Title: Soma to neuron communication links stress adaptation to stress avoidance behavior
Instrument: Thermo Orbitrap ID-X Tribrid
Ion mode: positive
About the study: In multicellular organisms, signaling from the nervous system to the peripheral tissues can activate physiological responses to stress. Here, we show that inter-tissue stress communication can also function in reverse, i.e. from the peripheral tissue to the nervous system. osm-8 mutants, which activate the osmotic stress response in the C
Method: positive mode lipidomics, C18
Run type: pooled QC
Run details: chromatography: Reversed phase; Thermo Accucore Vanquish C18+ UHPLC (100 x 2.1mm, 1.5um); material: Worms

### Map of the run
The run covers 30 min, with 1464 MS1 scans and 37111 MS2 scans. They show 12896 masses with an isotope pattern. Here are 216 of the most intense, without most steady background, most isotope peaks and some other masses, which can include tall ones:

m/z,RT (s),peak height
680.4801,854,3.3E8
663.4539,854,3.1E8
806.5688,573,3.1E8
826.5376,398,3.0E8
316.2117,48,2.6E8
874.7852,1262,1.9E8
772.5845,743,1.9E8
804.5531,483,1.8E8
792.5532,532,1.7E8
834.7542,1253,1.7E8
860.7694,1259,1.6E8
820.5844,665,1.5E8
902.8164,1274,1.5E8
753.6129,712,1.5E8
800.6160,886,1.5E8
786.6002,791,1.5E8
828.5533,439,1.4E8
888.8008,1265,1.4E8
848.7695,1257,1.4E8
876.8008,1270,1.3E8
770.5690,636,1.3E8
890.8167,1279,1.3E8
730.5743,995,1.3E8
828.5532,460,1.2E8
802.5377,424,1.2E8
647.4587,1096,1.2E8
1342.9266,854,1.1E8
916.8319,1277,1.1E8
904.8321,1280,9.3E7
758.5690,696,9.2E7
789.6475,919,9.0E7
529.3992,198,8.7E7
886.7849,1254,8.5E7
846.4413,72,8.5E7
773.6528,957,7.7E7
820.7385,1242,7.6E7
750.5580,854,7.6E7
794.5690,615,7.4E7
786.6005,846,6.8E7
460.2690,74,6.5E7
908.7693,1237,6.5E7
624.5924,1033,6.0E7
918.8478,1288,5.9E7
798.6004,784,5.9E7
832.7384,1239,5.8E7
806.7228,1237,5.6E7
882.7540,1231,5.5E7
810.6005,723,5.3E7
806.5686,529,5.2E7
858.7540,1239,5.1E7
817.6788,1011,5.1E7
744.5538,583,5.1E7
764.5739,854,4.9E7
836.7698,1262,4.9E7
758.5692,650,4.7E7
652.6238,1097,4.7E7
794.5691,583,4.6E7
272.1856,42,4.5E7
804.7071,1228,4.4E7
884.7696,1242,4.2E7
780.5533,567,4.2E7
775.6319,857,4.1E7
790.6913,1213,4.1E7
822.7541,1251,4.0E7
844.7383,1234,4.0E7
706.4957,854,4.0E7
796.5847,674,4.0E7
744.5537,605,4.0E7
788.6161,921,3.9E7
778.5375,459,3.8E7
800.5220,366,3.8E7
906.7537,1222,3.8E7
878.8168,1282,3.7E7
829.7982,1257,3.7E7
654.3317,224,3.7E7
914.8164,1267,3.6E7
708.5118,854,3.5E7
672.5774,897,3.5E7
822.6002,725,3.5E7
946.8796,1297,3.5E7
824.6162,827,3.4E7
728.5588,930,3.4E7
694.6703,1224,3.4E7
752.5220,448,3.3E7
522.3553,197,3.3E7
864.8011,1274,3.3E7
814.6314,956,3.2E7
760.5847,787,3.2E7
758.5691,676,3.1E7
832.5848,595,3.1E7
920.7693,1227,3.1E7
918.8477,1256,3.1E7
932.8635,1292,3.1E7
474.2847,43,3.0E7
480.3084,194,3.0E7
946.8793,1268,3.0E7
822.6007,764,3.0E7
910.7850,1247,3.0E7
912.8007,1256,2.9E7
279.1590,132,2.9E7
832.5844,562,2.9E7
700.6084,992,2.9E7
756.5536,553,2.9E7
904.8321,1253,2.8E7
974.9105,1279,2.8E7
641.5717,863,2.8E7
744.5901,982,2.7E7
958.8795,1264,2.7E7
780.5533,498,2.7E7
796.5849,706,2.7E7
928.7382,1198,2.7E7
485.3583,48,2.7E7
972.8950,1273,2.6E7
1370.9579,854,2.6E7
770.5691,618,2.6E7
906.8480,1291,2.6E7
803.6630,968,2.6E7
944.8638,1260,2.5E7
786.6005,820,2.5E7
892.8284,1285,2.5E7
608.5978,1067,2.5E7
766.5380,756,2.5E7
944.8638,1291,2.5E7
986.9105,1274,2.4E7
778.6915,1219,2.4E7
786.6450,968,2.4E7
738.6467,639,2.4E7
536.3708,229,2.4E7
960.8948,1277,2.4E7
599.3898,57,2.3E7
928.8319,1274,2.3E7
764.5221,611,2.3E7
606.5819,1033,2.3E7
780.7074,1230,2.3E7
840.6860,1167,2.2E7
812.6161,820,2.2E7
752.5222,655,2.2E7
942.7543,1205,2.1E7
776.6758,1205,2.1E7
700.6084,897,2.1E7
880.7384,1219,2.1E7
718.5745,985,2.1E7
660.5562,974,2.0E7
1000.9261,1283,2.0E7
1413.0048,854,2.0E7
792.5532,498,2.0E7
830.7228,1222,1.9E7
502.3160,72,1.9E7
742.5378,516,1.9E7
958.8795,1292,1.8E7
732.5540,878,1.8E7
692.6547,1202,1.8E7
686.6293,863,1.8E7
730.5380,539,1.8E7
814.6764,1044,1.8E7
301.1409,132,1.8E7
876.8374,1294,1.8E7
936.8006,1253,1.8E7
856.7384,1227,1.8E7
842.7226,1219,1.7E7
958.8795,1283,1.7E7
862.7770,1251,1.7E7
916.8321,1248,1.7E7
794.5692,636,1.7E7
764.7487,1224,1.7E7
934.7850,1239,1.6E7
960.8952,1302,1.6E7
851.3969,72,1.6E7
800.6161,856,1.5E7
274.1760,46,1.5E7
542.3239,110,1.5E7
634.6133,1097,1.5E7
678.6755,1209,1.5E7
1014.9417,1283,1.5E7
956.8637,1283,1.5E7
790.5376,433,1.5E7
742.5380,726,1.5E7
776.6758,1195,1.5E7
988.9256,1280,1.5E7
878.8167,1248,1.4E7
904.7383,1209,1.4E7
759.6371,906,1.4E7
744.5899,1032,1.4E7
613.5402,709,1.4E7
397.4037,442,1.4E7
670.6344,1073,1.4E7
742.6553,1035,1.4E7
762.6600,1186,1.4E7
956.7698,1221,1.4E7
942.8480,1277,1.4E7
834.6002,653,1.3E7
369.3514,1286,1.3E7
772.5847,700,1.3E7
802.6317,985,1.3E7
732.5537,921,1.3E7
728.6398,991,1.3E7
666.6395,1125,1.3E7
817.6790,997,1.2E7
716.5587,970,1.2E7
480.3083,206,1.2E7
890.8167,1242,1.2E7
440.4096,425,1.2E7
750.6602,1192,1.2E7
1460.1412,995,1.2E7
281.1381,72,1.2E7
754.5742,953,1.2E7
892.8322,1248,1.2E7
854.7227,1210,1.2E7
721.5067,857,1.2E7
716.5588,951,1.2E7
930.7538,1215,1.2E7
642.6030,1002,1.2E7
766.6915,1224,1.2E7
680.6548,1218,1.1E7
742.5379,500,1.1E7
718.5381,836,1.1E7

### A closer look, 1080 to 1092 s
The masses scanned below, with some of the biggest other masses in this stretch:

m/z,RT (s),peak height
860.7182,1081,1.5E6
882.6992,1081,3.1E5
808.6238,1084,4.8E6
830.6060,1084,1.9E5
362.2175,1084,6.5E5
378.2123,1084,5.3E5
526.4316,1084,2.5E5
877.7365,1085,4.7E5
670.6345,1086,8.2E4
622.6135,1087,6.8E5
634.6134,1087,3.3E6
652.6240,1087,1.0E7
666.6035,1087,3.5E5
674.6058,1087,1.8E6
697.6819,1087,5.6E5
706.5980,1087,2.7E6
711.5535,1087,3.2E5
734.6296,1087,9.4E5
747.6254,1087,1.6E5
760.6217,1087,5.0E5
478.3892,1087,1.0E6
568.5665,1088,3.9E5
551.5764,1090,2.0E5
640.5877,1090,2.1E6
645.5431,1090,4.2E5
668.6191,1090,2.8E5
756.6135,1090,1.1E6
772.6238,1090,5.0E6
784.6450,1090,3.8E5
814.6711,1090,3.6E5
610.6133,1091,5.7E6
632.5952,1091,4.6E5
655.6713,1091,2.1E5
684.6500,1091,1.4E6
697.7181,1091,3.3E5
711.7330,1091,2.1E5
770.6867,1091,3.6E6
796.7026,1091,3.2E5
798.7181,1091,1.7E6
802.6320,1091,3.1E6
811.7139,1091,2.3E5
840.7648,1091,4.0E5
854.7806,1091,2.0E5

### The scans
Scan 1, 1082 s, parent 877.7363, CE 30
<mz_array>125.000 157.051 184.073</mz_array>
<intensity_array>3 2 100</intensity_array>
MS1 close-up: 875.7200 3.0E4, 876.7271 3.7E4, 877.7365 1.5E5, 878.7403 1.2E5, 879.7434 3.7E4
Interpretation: The ion is C49H102N2O8P+.
Assigned peaks:
184.073: C5H15NO4P+

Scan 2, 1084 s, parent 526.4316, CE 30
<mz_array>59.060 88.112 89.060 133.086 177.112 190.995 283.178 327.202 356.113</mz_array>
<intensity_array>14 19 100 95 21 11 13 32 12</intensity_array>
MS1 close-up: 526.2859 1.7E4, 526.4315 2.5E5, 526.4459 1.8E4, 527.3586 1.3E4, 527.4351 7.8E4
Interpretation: C27H60NO8+; most likely C27H56O8 as [M+NH4]+. No structure assigned.
Structure candidates for C27H56O8 [M+NH4]+, most likely first:
CCCCCCCCCCCCCOCCOCCOCCOCCOCCOCCOCCO (0.19)
CCCCCCCCCCCC(C)OCCOCCOCCOCCOCCOCCOCCO (in silico) (0.10)
none of these (0.71)

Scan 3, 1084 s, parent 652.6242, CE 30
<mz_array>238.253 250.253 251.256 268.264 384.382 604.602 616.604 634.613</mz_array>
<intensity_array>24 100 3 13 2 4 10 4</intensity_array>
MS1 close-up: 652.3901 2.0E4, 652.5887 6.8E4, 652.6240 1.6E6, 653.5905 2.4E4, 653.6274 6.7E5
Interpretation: C41H82NO4+; most likely C41H81NO4 as [M+H]+. No structure assigned.
Assigned peaks:
238.253: C16H32N+
250.253: C17H32N+
268.264: C17H34NO+
604.602: C40H78NO2+ (loss of CH4O2)

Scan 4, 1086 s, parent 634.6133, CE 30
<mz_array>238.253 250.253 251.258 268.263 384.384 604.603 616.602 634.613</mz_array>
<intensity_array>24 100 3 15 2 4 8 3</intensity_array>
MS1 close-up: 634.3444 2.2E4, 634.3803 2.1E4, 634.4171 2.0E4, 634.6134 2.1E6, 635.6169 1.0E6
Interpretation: Appears at about the same time as scan 3, and together they fit one molecule, C41H81NO4, as [M+H]+ there and [M+H-H2O]+ here. The ion is then C41H80NO3+.
Assigned peaks:
238.253: C16H32N+
250.253: C17H32N+
268.263: C17H34NO+
616.602: C41H78NO2+ (loss of H2O)
634.613: C41H80NO3+ (precursor)

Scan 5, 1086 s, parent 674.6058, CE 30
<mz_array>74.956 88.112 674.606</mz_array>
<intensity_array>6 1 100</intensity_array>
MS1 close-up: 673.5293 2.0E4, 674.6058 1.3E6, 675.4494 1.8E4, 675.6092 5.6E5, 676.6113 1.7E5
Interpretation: Elutes with scan 3, and together they fit one molecule, C41H81NO4, as [M+H]+ there and [M+Na]+ here. The ion is then C41H81NNaO4+.

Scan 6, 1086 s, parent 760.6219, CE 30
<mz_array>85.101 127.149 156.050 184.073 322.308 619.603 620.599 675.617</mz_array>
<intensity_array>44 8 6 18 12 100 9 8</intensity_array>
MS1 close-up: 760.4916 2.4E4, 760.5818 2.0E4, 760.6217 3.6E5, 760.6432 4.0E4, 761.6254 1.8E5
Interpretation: The ion is C43H87NO7P+.
Assigned peaks:
85.101: C6H13+
184.073: C5H15NO4P+
619.603: C41H79O3+

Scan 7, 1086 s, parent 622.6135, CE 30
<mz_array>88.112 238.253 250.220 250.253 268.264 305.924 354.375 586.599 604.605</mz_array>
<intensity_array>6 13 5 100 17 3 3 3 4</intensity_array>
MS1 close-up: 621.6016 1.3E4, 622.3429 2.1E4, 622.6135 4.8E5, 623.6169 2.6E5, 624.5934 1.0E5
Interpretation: C40H80NO3+; most likely C40H79NO3 as [M+H]+. No structure assigned.
Assigned peaks:
88.112: C5H14N+
238.253: C16H32N+
250.253: C17H32N+
268.264: C17H34NO+

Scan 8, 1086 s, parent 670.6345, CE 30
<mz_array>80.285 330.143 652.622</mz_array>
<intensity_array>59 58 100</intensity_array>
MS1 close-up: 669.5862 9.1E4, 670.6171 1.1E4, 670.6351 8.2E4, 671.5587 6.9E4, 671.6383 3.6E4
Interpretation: The ion is C41H84NO5+. This scan alone may not settle the call.

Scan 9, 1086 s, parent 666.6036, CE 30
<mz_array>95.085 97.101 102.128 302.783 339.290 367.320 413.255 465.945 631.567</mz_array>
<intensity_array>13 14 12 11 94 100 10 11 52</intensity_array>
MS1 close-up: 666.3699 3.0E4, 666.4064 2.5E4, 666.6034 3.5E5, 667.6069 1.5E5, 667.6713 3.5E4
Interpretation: The ion is C41H80NO5+. Likely class: Glycerolipids.
Assigned peaks:
95.085: C7H11+
97.101: C7H13+
367.320: C23H43O3+
631.567: C41H75O4+ (loss of H2O + NH3)

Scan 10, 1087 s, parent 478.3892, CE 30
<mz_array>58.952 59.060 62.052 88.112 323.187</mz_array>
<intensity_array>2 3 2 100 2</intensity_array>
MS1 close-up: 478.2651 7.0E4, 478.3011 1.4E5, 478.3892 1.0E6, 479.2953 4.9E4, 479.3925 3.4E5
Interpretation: Ion formula probably C29H52NO4+.
Assigned peaks:
88.112: C5H14N+

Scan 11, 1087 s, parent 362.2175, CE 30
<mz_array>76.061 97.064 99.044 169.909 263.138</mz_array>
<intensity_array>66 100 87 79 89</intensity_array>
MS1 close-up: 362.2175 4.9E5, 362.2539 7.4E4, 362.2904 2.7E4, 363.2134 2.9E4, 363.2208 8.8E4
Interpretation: Ion formula probably C17H32NO7+. This scan alone may not settle the call.

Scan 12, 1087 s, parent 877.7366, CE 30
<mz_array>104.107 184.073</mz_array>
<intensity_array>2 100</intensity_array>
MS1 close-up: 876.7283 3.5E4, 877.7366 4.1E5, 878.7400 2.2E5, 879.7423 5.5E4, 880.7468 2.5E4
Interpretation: Probably PC 41:0, C49H98NO8P, as [M+NH4]+.
Assigned peaks:
184.073: C5H15NO4P+

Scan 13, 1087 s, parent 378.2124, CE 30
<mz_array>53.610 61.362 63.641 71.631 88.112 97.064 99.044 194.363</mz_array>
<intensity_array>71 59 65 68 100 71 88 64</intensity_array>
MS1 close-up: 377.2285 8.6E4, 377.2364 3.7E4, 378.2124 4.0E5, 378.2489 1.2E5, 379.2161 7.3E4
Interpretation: Ion formula probably C17H32NO8+. Much of the strong signal is not assigned to this ion.

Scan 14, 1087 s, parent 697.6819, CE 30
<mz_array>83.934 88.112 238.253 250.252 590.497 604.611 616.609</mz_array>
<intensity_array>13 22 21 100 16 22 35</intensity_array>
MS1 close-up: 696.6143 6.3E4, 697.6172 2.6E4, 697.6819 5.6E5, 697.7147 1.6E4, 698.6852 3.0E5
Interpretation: A weak lead: Cer 43:1;O3, C43H85NO4, [M+NH4]+.
Assigned peaks:
88.112: C5H14N+
238.253: C16H32N+
250.252: C17H32N+

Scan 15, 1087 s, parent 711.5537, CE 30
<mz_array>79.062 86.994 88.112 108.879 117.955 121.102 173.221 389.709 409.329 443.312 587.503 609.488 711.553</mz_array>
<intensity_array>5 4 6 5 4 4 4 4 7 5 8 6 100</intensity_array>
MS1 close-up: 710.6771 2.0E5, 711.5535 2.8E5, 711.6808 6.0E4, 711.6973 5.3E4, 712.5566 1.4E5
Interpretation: Ion formula probably C43H76NaO6+. This ion alone may not settle the call.

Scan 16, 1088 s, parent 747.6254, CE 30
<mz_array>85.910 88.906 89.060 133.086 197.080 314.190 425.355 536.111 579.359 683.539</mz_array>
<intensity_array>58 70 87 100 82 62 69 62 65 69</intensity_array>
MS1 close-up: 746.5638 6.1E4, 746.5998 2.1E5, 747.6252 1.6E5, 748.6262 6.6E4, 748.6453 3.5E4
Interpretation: Ion formula probably C45H83N2O6+. This ion alone may not settle the call.

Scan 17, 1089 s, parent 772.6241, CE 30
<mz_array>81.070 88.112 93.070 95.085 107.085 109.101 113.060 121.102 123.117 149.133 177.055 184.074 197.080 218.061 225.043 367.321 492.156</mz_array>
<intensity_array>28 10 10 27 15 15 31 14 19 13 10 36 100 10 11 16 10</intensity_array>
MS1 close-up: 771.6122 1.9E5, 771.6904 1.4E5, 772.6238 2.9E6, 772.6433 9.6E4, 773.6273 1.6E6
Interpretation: Ion formula probably C44H87NO7P+. This scan alone may not settle the call.
Assigned peaks:
81.070: C6H9+
88.112: C5H14N+
93.070: C7H9+
95.085: C7H11+
107.085: C8H11+
109.101: C8H13+
113.060: C6H9O2+
121.102: C9H13+
123.117: C9H15+
149.133: C11H17+
177.055: C10H9O3+
184.074: C5H15NO4P+
197.080: C10H13O4+
367.321: C23H43O3+

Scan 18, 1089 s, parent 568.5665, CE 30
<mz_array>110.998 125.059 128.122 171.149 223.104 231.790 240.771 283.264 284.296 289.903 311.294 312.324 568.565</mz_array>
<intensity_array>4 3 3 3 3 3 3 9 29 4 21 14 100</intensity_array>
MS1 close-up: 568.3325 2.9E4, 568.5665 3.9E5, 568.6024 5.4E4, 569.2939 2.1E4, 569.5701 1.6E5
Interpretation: Ion formula probably C36H74NO3+. This scan alone may not settle the call.

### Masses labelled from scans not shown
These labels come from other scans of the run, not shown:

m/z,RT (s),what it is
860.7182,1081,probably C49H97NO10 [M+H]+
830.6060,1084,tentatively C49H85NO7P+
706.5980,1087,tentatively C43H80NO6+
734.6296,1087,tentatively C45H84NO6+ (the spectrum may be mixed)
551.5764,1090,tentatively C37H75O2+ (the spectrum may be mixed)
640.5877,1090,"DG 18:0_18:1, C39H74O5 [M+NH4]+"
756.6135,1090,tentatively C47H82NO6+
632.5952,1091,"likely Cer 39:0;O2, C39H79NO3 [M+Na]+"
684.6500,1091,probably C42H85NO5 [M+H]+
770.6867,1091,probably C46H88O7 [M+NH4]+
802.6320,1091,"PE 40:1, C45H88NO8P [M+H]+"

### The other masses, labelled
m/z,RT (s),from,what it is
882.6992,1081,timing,probably [M+Na]+ of the molecule that gives 860.7182 (C49H97NO10)
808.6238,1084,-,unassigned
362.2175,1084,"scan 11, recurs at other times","tentatively C17H32NO7+ (perhaps background, or a peak's tail)"
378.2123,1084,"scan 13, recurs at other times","tentatively C17H32NO8+ (the spectrum may be mixed) (perhaps background, or a peak's tail)"
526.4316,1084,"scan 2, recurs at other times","probably C27H56O8 [M+NH4]+ (perhaps background, or a peak's tail)"
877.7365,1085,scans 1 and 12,"likely PC 41:0, C49H98NO8P [M+NH4]+"
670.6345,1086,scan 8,probably C41H84NO5+
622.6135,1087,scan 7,probably C40H79NO3 [M+H]+
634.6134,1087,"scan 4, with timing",probably [M+H-H2O]+ of the molecule that gives 652.6240 (C41H81NO4)
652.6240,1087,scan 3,probably C41H81NO4 [M+H]+
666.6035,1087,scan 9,C41H80NO5+
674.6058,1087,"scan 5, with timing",probably [M+Na]+ of the molecule that gives 652.6240 (C41H81NO4)
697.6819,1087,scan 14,"tentatively Cer 43:1;O3, C43H85NO4 [M+NH4]+"
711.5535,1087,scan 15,tentatively C43H76NaO6+
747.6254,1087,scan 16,tentatively C45H83N2O6+
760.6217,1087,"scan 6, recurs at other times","C43H87NO7P+ (perhaps background, or a peak's tail)"
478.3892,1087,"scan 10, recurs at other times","tentatively C29H52NO4+ (perhaps background, or a peak's tail)"
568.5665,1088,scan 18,tentatively C36H74NO3+
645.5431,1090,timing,probably [M+Na]+ of the molecule that gives 640.5877 (DG 18:0_18:1)
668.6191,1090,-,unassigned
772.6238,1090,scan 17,tentatively C44H87NO7P+
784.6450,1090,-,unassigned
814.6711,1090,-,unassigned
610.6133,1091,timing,probably [M+H]+ of the molecule that gives 632.5952 (likely Cer 39:0;O2)
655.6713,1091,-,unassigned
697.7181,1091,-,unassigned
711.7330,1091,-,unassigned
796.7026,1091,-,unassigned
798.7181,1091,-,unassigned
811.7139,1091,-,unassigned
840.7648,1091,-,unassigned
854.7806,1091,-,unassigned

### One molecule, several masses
- At 1081 s, 2 masses probably come from one molecule, C49H97NO10: 860.7182 [M+H]+ and 882.6992 [M+Na]+.
- At 1087 s, 3 masses probably come from one molecule, C41H81NO4: 652.6240 [M+H]+, 674.6058 [M+Na]+ and 634.6134 [M+H-H2O]+.
- At 1090 s, 2 masses probably come from one molecule, DG 18:0_18:1 (C39H74O5): 640.5877 [M+NH4]+ and 645.5431 [M+Na]+.
- At 1091 s, 2 masses probably come from one molecule, likely Cer 39:0;O2 (C39H79NO3): 632.5952 [M+Na]+ and 610.6133 [M+H]+.